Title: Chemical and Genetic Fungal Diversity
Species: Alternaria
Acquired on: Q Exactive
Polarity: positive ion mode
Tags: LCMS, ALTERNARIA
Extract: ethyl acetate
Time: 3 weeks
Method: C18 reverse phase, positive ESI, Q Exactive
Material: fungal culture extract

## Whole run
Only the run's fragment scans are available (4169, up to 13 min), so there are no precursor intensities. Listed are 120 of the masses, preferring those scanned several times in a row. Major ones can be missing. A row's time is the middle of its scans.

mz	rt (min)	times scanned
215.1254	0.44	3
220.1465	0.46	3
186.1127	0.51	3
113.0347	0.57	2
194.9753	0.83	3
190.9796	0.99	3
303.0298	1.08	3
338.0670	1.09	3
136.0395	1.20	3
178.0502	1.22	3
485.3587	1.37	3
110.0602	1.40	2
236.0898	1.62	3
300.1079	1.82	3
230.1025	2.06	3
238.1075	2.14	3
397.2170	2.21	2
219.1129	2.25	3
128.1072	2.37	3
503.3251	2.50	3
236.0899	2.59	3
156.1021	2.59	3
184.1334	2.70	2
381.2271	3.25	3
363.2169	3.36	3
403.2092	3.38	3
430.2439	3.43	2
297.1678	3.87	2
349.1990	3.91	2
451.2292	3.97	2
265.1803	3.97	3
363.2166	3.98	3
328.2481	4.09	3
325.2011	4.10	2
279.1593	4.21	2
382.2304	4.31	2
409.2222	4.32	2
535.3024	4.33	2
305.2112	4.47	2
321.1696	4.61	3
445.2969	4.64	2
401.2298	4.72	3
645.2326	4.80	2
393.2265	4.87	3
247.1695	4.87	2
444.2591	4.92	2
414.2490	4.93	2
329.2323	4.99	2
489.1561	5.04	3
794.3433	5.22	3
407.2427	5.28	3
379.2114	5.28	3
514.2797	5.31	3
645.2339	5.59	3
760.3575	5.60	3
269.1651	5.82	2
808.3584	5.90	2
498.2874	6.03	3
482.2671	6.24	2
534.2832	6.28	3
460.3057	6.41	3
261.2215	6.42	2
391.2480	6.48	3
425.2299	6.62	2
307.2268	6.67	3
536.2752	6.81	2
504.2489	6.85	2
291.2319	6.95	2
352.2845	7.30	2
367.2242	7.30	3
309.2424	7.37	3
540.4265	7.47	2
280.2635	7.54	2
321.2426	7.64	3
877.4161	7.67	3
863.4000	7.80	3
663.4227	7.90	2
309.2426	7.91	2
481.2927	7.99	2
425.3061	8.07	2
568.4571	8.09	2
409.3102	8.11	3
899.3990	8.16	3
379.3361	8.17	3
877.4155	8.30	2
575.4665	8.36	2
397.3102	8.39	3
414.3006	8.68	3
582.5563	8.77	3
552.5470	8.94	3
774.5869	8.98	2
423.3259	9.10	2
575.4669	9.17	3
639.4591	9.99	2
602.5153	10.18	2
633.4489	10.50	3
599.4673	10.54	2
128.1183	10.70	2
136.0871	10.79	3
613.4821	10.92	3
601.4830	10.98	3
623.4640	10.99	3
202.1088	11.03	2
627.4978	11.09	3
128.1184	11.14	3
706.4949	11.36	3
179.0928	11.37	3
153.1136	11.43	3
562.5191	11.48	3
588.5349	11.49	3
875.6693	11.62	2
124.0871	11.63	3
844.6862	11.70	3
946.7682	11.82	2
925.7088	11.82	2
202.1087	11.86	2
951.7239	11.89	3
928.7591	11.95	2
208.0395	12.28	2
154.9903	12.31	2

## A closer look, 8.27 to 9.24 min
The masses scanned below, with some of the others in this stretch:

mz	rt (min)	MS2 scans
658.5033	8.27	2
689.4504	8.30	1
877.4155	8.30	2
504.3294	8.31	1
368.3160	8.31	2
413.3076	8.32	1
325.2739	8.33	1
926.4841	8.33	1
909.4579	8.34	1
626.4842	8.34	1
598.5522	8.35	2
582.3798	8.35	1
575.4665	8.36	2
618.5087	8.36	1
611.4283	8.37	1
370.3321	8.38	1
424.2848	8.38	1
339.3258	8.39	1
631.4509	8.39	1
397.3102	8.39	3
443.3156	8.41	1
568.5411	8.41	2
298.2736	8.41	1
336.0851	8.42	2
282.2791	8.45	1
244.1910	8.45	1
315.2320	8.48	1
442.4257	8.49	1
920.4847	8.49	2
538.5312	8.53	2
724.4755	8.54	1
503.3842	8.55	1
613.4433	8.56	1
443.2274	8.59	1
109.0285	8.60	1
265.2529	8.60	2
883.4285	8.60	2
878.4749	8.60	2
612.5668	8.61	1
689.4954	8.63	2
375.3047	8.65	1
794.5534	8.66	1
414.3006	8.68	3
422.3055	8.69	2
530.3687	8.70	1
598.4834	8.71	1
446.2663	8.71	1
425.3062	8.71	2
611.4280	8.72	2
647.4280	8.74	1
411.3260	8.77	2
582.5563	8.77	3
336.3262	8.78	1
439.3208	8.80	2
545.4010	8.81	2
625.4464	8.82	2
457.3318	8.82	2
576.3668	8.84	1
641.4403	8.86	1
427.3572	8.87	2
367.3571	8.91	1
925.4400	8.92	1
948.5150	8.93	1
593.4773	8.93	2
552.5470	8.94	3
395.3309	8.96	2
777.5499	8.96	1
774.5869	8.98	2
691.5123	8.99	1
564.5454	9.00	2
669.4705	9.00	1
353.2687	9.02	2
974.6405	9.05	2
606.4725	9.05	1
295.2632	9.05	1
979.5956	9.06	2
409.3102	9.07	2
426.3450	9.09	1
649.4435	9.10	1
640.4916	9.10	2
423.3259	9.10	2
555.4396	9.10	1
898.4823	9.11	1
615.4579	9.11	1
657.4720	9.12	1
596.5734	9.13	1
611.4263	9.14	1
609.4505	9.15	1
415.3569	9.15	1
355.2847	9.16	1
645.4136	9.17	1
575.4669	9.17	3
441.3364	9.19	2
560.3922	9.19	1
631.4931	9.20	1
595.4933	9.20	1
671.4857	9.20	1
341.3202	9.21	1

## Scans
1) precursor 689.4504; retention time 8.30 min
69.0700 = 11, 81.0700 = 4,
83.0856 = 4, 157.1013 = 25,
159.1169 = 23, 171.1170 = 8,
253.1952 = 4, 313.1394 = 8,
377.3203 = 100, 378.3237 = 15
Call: Fragments with one fitting formula: 171.1170 C13H15+, 159.1169 C12H15+, 157.1013 C12H13+, 69.0700 C5H9+. Tentative formulas, best first: C35H66N2O9P+ 0.09.

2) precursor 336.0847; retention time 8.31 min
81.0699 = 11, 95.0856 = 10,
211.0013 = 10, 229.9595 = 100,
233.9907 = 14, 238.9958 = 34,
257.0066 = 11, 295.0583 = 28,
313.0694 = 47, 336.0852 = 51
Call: Fragments with one fitting formula: 95.0856 C7H11+, 81.0699 C6H9+.

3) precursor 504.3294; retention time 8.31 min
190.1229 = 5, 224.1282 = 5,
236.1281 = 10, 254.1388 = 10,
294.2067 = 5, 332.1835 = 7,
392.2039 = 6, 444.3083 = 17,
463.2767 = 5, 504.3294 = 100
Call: Tentative composition C27H47NNaO6+.
Assigned peaks: 504.3294 = C27H47NNaO6+ (precursor); 444.3083 = C25H43NNaO4+ (loss of C2H4O2); 392.2039 = C19H31NNaO6+; 332.1835 = C17H27NNaO4+; 294.2067 = C17H28NO3+; 254.1388 = C13H20NO4+; 236.1281 = C13H18NO3+; 224.1282 = C12H18NO3+; 190.1229 = C12H16NO+

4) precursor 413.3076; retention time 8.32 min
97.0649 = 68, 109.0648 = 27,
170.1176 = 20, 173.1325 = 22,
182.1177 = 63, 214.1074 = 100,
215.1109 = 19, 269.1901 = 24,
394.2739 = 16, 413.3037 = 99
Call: Fragments with one fitting formula: 173.1325 C13H17+, 170.1176 C9H16NO2+, 109.0648 C7H9O+, 97.0649 C6H9O+.

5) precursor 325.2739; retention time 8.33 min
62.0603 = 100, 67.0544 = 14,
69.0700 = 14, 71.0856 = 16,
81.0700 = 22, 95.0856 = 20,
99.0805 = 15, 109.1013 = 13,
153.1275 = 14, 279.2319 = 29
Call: The ion is C20H37O3+. Class: Fatty Acyls.
Assigned peaks: 279.2319 = C18H31O2+ (loss of C2H6O); 153.1275 = C10H17O+; 109.1013 = C8H13+; 99.0805 = C6H11O+; 95.0856 = C7H11+; 81.0700 = C6H9+; 71.0856 = C5H11+; 69.0700 = C5H9+; 67.0544 = C5H7+

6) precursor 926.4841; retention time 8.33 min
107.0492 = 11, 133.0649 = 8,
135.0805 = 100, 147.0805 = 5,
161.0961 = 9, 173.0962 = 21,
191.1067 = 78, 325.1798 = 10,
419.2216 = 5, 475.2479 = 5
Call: [M+NH4]+ of C57H64O10; best candidate, uncertain: CC(C)(c1ccc(OCC(O)COc2ccc(C(C)(C)c3ccc(OCC4CO4)cc3)cc2)cc1)c1ccc(OCC(O)COc2ccc(C(C)(C)c3ccc(OCC4CO4)cc3)cc2)cc1. Class: Benzene and substituted derivatives.
Ranked candidates for C57H64O10 [M+NH4]+: CC(C)(c1ccc(OCC(O)COc2ccc(C(C)(C)c3ccc(OCC4CO4)cc3)cc2)cc1)c1ccc(OCC(O)COc2ccc(C(C)(C)c3ccc(OCC4CO4)cc3)cc2)cc1, p=65%; not listed, p=35%
Assigned peaks: 475.2479 = C30H35O5+; 419.2216 = C27H31O4+; 325.1798 = C21H25O3+; 191.1067 = C12H15O2+; 173.0962 = C12H13O+; 161.0961 = C11H13O+; 147.0805 = C10H11O+; 135.0805 = C9H11O+; 133.0649 = C9H9O+; 107.0492 = C7H7O+

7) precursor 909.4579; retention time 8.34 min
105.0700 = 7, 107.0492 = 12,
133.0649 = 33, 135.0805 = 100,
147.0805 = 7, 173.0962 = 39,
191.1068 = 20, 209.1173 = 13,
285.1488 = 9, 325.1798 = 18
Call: Comes out with scan 6, and together they fit one molecule, C57H64O10, as [M+NH4]+ there and [M+H]+ here. [M+H]+ of C57H64O10; best candidate, uncertain: CC(C)(c1ccc(OCC(O)COc2ccc(C(C)(C)c3ccc(OCC4CO4)cc3)cc2)cc1)c1ccc(OCC(O)COc2ccc(C(C)(C)c3ccc(OCC4CO4)cc3)cc2)cc1.
Ranked candidates for C57H64O10 [M+H]+: CC(C)(c1ccc(OCC(O)COc2ccc(C(C)(C)c3ccc(OCC4CO4)cc3)cc2)cc1)c1ccc(OCC(O)COc2ccc(C(C)(C)c3ccc(OCC4CO4)cc3)cc2)cc1, p=56%; not listed, p=44%
Assigned peaks: 325.1798 = C21H25O3+; 285.1488 = C18H21O3+; 209.1173 = C12H17O3+; 191.1068 = C12H15O2+; 173.0962 = C12H13O+; 147.0805 = C10H11O+; 135.0805 = C9H11O+; 133.0649 = C9H9O+; 107.0492 = C7H7O+; 105.0700 = C8H9+

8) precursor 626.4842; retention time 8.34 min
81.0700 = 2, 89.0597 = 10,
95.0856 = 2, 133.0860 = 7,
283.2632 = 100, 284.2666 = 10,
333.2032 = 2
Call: Likely CCCCCCCCCCCCCCCC(=O)OCCOCCOCCOCCOCCOCCOCCOCCO or a close isomer (C32H64O10, [M+NH4]+). Class: Fatty Acyls.
Assigned peaks: 283.2632 = C18H35O2+; 133.0860 = C6H13O3+; 89.0597 = C4H9O2+

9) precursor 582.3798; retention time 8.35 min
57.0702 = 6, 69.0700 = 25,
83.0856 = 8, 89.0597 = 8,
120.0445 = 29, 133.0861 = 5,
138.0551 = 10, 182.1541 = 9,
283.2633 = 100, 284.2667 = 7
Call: Tentative formulas, best first: C35H52NO6+ 0.61. Assuming C35H52NO6+: fragments: 283.2633 C18H35O2+, 182.1541 C11H20NO+, 138.0551 C7H8NO2+, 120.0445 C7H6NO+, 83.0856 C6H11+, 69.0700 C5H9+, 57.0702 C4H9+.

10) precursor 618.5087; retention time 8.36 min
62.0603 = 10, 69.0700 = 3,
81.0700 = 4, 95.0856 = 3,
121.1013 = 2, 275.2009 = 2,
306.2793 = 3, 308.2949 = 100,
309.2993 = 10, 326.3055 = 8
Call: Tentative composition C38H68NO5+.
Assigned peaks: 326.3055 = C20H40NO2+; 308.2949 = C20H38NO+; 62.0603 = C2H8NO+

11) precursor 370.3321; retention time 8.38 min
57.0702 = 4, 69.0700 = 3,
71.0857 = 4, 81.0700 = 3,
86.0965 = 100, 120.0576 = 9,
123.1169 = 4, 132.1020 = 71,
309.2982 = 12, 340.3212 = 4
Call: C22H44NO3+; most likely C22H43NO3 as [M+H]+. No structure assigned.
Assigned peaks: 132.1020 = C6H14NO2+; 123.1169 = C9H15+; 86.0965 = C5H12N+; 57.0702 = C4H9+

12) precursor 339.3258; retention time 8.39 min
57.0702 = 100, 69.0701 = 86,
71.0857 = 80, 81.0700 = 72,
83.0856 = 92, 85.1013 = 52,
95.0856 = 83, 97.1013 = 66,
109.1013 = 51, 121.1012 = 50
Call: C22H43O2+; most likely C22H44O3 as [M+H-H2O]+. No structure assigned. Class: Fatty Acyls.
Assigned peaks: 109.1013 = C8H13+; 97.1013 = C7H13+; 95.0856 = C7H11+; 85.1013 = C6H13+; 83.0856 = C6H11+; 81.0700 = C6H9+; 71.0857 = C5H11+; 69.0701 = C5H9+; 57.0702 = C4H9+

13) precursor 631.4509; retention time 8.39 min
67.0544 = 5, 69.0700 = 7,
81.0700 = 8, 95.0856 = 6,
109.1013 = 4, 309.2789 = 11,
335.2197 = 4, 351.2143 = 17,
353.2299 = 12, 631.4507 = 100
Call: Fragments with one fitting formula: 109.1013 C8H13+, 95.0856 C7H11+, 81.0700 C6H9+, 69.0700 C5H9+, 67.0544 C5H7+.

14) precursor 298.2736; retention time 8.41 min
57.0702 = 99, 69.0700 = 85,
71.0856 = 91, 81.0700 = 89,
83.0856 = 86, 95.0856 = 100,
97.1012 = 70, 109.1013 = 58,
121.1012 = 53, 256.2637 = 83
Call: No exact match. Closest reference: FA 18:1 amide ([M+H]+ 282.2791), shifted by +15.9949 (+O). 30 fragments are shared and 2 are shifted. Formula C18H35NO2, [M+H]+. Likely change: an extra oxygen (hydroxylated or oxidized form). Treat the relationship as a lead only.
Assigned peaks: 256.2637 = C16H34NO+ (loss of C2H2O); 109.1013 = C8H13+; 97.1012 = C7H13+; 95.0856 = C7H11+; 83.0856 = C6H11+; 81.0700 = C6H9+; 71.0856 = C5H11+; 69.0700 = C5H9+; 57.0702 = C4H9+

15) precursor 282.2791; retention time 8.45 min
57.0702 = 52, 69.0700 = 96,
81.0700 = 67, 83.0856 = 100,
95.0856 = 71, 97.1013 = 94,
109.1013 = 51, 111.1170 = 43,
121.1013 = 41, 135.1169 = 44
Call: Tentative: FA 18:1 amide (C18H35NO, [M+H]+).
Assigned peaks: 135.1169 = C10H15+; 111.1170 = C8H15+; 109.1013 = C8H13+; 97.1013 = C7H13+; 95.0856 = C7H11+; 83.0856 = C6H11+; 81.0700 = C6H9+; 69.0700 = C5H9+; 57.0702 = C4H9+

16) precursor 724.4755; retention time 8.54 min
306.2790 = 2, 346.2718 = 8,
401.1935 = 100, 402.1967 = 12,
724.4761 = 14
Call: Tentative formulas, best first: C36H71NO11P+ 0.54.

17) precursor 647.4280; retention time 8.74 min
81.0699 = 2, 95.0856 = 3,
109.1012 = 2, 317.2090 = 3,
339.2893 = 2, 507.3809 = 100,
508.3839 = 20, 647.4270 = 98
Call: Tentative composition C39H60NaO6+. Another ion of the same compound would help confirm this.
Assigned peaks: 647.4270 = C39H60NaO6+ (precursor); 507.3809 = C32H52NaO3+

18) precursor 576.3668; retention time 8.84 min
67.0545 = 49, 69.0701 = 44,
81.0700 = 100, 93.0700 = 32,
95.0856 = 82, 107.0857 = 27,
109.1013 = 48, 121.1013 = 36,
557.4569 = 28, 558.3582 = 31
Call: Fragments with one fitting formula: 109.1013 C8H13+, 107.0857 C8H11+, 95.0856 C7H11+, 93.0700 C7H9+, 81.0700 C6H9+, 69.0701 C5H9+, 67.0545 C5H7+. Tentative formulas, best first: C36H50NO5+ 0.37.

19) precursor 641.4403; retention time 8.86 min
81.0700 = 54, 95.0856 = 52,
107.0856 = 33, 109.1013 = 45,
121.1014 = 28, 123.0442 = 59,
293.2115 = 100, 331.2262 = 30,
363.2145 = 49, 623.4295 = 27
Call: Mass differences fit H2O to 623.4295. Fragments with one fitting formula: 123.0442 C7H7O2+, 109.1013 C8H13+, 107.0856 C8H11+, 95.0856 C7H11+, 81.0700 C6H9+. Tentative formulas, best first: C37H62NaO7+ 0.13.

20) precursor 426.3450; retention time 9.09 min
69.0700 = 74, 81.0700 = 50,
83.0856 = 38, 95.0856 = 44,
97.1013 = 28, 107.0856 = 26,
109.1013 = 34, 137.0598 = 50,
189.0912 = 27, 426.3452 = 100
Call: Fragments with one fitting formula: 137.0598 C8H9O2+, 109.1013 C8H13+, 107.0856 C8H11+, 97.1013 C7H13+, 95.0856 C7H11+, 83.0856 C6H11+, 81.0700 C6H9+, 69.0700 C5H9+.

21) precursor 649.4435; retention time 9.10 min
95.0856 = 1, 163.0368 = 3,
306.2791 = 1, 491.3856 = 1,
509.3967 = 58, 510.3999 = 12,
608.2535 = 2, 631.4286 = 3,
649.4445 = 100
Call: Tentative composition C39H62NaO6+. Another ion of the same compound would help confirm this.
Assigned peaks: 649.4445 = C39H62NaO6+ (precursor); 509.3967 = C32H54NaO3+; 163.0368 = C7H8NaO3+

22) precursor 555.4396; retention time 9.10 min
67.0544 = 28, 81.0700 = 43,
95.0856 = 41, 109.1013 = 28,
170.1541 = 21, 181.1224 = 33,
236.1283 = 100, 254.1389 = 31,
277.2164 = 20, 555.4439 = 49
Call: Tentative composition C34H60NaO4+. Another ion of the same compound would help confirm this.
Assigned peaks: 555.4439 = C34H60NaO4+ (precursor); 277.2164 = C18H29O2+; 181.1224 = C11H17O2+; 109.1013 = C8H13+; 95.0856 = C7H11+; 81.0700 = C6H9+; 67.0544 = C5H7+

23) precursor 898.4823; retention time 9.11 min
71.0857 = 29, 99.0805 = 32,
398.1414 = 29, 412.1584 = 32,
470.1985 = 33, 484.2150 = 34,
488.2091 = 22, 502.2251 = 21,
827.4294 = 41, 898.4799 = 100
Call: C44H74NaO17+; most likely C44H74O17 as [M+Na]+. No structure assigned. What was isolated is the M+1 isotope of that ion.

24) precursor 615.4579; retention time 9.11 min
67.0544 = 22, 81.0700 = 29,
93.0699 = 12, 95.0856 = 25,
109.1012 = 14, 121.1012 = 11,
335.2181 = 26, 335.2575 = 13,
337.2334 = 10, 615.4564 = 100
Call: Tentative composition C36H64NaO6+. A better scan would help confirm this.
Assigned peaks: 615.4564 = C36H64NaO6+ (precursor); 335.2575 = C21H35O3+; 109.1012 = C8H13+; 95.0856 = C7H11+; 93.0699 = C7H9+; 81.0700 = C6H9+; 67.0544 = C5H7+

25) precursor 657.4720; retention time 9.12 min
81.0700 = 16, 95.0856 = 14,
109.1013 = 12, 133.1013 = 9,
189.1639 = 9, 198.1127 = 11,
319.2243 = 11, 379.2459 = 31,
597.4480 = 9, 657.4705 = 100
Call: C38H66NaO7+; most likely C38H66O7 as [M+Na]+. No structure assigned.
Assigned peaks: 657.4705 = C38H66NaO7+ (precursor); 597.4480 = C36H62NaO5+ (loss of C2H4O2); 379.2459 = C20H36NaO5+; 319.2243 = C18H32NaO3+; 189.1639 = C14H21+; 133.1013 = C10H13+; 109.1013 = C8H13+; 95.0856 = C7H11+; 81.0700 = C6H9+

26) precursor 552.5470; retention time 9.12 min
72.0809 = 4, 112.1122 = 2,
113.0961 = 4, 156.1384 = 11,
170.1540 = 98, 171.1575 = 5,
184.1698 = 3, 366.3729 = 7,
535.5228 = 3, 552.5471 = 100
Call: C34H70N3O2+; most likely C34H69N3O2 as [M+H]+. No structure assigned. Class: Fatty Acyls.
Ranked candidates for C34H69N3O2 [M+H]+: CCCCCCCCCCCCCCCCCCCC(=O)NCCCCNCCCNC(=O)CCCCCC (in silico), p=12%; not listed, p=88%
Assigned peaks: 552.5471 = C34H70N3O2+ (precursor); 366.3729 = C24H48NO+; 170.1540 = C10H20NO+; 156.1384 = C9H18NO+; 113.0961 = C7H13O+

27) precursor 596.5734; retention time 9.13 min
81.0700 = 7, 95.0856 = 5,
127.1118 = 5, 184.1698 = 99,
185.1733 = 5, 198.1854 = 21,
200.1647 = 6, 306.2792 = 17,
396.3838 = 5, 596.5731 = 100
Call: Tentative formulas, best first: C36H74N3O3+ 0.56. Assuming C36H74N3O3+: assigned product ions: 396.3838 C25H50NO2+, 306.2792 C20H36NO+, 200.1647 C11H22NO2+, 198.1854 C12H24NO+, 184.1698 C11H22NO+, 127.1118 C8H15O+, 95.0856 C7H11+, 81.0700 C6H9+.

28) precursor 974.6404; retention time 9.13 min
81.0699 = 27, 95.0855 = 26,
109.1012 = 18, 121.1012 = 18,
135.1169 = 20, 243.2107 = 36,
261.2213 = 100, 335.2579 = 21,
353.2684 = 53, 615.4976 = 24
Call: Fragments with one fitting formula: 135.1169 C10H15+, 109.1012 C8H13+, 95.0855 C7H11+, 81.0699 C6H9+.

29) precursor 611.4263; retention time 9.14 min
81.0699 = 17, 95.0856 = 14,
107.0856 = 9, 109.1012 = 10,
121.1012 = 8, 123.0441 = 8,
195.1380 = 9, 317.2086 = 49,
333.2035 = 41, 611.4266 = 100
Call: Tentative composition C36H60NaO6+.
Assigned peaks: 611.4266 = C36H60NaO6+ (precursor); 333.2035 = C18H30NaO4+; 317.2086 = C18H30NaO3+; 195.1380 = C12H19O2+; 123.0441 = C7H7O2+; 109.1012 = C8H13+; 107.0856 = C8H11+; 95.0856 = C7H11+; 81.0699 = C6H9+

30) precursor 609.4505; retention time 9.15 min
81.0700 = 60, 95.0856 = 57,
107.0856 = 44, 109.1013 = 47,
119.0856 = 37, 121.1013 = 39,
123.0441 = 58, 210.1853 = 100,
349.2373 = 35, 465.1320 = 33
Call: Fragments with one fitting formula: 123.0441 C7H7O2+, 119.0856 C9H11+, 109.1013 C8H13+, 107.0856 C8H11+, 95.0856 C7H11+, 81.0700 C6H9+.

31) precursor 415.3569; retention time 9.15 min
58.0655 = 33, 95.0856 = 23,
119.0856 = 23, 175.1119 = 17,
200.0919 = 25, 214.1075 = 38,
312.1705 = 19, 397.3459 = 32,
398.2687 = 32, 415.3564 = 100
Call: C28H47O2+; most likely C28H46O2 as [M+H]+. No structure assigned. A better scan would help confirm this.
Ranked candidates for C28H46O2 [M+H]+: C=CC(C)(O)CCC(C)C1CCC2C3CC=C4CC(C)(O)CCC4(C)C3CCC12C, p=7%; C=C(C)C1CCC2(O)CCC3C(CCC4C3(C)CCC3C(C)(C)C(O)CCC34C)C12, p=4%; not listed, p=89%
Assigned peaks: 415.3564 = C28H47O2+ (precursor); 397.3459 = C28H45O+ (loss of H2O); 175.1119 = C12H15O+; 119.0856 = C9H11+; 95.0856 = C7H11+

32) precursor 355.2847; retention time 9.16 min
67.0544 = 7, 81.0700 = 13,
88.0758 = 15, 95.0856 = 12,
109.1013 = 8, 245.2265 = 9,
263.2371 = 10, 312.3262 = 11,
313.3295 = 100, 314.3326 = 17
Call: The ion is C21H39O4+. Much of the strong signal is not assigned to this ion.

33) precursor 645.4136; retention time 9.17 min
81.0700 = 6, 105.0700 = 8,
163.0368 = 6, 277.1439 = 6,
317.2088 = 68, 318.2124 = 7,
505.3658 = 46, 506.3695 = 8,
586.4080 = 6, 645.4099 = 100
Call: Tentative composition C39H58NaO6+. Another ion of the same compound would help confirm this.
Assigned peaks: 645.4099 = C39H58NaO6+ (precursor); 505.3658 = C32H50NaO3+; 317.2088 = C18H30NaO3+; 277.1439 = C16H21O4+; 163.0368 = C7H8NaO3+; 105.0700 = C8H9+; 81.0700 = C6H9+

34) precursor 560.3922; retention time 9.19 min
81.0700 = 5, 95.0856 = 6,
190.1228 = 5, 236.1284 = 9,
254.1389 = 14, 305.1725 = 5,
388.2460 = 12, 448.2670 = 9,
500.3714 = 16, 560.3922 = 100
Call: C31H55NNaO6+; most likely C31H55NO6 as [M+Na]+. No structure assigned. A better scan would help confirm this.
Assigned peaks: 560.3922 = C31H55NNaO6+ (precursor); 500.3714 = C29H51NNaO4+ (loss of C2H4O2); 448.2670 = C23H39NNaO6+; 388.2460 = C21H35NNaO4+; 305.1725 = C16H26NaO4+; 254.1389 = C13H20NO4+; 236.1284 = C13H18NO3+; 190.1228 = C12H16NO+; 95.0856 = C7H11+; 81.0700 = C6H9+

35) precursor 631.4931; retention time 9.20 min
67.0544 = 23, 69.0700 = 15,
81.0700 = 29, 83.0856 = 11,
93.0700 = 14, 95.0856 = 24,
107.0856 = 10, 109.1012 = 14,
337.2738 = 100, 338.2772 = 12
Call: Tentative composition C39H67O6+.
Assigned peaks: 337.2738 = C21H37O3+; 109.1012 = C8H13+; 107.0856 = C8H11+; 95.0856 = C7H11+; 93.0700 = C7H9+; 83.0856 = C6H11+; 81.0700 = C6H9+; 69.0700 = C5H9+; 67.0544 = C5H7+

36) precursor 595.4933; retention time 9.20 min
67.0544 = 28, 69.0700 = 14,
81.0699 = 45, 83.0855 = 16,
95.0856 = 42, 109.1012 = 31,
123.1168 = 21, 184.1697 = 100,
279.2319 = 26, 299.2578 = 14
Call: C36H67O6+; most likely C36H66O6 as [M+H]+. No structure assigned.
Assigned peaks: 299.2578 = C18H35O3+; 279.2319 = C18H31O2+; 123.1168 = C9H15+; 109.1012 = C8H13+; 95.0856 = C7H11+; 83.0855 = C6H11+; 81.0699 = C6H9+; 69.0700 = C5H9+; 67.0544 = C5H7+

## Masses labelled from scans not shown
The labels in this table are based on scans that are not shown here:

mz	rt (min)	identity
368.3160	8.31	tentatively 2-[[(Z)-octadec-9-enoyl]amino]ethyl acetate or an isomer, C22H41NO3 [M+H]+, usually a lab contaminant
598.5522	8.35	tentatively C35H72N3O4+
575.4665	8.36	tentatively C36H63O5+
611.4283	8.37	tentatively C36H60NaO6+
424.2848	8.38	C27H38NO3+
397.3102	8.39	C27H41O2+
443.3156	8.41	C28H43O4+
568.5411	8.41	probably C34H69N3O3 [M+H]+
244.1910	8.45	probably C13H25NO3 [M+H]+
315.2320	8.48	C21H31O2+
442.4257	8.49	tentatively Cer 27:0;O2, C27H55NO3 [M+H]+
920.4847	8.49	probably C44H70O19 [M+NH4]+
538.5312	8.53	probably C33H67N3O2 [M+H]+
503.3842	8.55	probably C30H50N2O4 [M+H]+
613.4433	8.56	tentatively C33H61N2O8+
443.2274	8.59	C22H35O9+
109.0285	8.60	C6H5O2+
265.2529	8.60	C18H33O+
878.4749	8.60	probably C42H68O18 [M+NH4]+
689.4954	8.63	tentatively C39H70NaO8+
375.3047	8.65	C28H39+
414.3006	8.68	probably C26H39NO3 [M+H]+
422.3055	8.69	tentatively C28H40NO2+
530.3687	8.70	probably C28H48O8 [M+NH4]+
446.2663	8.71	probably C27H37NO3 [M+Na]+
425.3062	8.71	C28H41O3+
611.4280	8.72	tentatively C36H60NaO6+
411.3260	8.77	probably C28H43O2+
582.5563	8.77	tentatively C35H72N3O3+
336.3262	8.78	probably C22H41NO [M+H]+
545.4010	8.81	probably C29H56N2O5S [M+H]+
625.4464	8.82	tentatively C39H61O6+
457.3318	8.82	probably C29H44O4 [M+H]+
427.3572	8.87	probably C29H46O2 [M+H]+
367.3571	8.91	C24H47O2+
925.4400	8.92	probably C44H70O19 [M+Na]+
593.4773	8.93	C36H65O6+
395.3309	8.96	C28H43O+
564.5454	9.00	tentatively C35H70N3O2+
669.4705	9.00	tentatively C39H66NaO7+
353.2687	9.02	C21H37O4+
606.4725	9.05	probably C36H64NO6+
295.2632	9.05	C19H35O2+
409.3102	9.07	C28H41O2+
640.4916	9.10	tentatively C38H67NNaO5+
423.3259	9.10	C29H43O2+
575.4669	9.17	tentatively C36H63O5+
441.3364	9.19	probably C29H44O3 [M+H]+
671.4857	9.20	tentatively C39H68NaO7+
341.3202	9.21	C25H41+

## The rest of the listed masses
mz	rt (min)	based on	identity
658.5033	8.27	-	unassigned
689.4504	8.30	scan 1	unassigned
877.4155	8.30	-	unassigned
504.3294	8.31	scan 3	tentatively C27H47NNaO6+
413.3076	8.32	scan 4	unassigned
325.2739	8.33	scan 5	C20H37O3+
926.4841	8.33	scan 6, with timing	probably [M+NH4]+ of the molecule that gives 909.4579 (C57H64O10), usually a lab contaminant
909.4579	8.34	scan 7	tentatively CC(C)(c1ccc(OCC(O)COc2ccc(C(C)(C)c3ccc(OCC4CO4)cc3)cc2)cc1)c1ccc(OCC(O)COc2ccc(C(C)(C)c3ccc(OCC4CO4)cc3)cc2)cc1, C57H64O10 [M+H]+, usually a lab contaminant
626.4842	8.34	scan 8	likely CCCCCCCCCCCCCCCC(=O)OCCOCCOCCOCCOCCOCCOCCOCCO or an isomer, C32H64O10 [M+NH4]+, usually a lab contaminant
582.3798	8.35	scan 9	unassigned
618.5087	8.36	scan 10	tentatively C38H68NO5+
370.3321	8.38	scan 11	probably C22H43NO3 [M+H]+
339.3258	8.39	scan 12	probably C22H44O3 [M+H-H2O]+
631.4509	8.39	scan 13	unassigned
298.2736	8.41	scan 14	probably C18H35NO2 [M+H]+
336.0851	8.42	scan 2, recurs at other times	unassigned (perhaps background, or a peak's tail)
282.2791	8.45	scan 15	tentatively FA 18:1 amide or an isomer, C18H35NO [M+H]+, usually a lab contaminant
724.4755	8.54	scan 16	unassigned
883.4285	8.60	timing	probably [M+Na]+ of the molecule that gives 878.4749 (C42H68O18)
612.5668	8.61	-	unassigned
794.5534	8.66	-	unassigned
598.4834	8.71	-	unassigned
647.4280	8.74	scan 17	tentatively C39H60NaO6+
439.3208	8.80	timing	probably [M+H-H2O]+ of the molecule that gives 457.3318 (C29H44O4)
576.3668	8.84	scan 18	unassigned
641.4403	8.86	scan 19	unassigned
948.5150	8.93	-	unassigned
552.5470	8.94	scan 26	probably C34H69N3O2 [M+H]+
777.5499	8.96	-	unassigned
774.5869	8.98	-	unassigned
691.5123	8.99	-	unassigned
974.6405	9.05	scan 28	unassigned
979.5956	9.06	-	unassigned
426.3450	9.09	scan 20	unassigned
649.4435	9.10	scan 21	tentatively C39H62NaO6+
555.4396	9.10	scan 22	tentatively C34H60NaO4+
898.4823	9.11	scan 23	perhaps an isotope peak of C44H74NaO17+
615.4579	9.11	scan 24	tentatively C36H64NaO6+
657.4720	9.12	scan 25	probably C38H66O7 [M+Na]+
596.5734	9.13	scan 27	unassigned
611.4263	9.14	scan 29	tentatively C36H60NaO6+
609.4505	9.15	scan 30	unassigned
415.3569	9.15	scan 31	probably C28H46O2 [M+H]+
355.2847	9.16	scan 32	probably C21H39O4+ (the spectrum may be mixed)
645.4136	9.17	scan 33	tentatively C39H58NaO6+
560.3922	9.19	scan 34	probably C31H55NO6 [M+Na]+
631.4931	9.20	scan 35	tentatively C39H67O6+
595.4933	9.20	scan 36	probably C36H66O6 [M+H]+

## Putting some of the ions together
- At 8.34 min, 2 masses probably come from one molecule, tentatively CC(C)(c1ccc(OCC(O)COc2ccc(C(C)(C)c3ccc(OCC4CO4)cc3)cc2)cc1)c1ccc(OCC(O)COc2ccc(C(C)(C)c3ccc(OCC4CO4)cc3)cc2)cc1 (C57H64O10), usually a lab contaminant: 909.4579 [M+H]+ and 926.4841 [M+NH4]+.
- At 8.60 min, 2 masses probably come from one molecule, C42H68O18: 878.4749 [M+NH4]+ and 883.4285 [M+Na]+.
- At 8.82 min, 2 masses probably come from one molecule, C29H44O4: 457.3318 [M+H]+ and 439.3208 [M+H-H2O]+.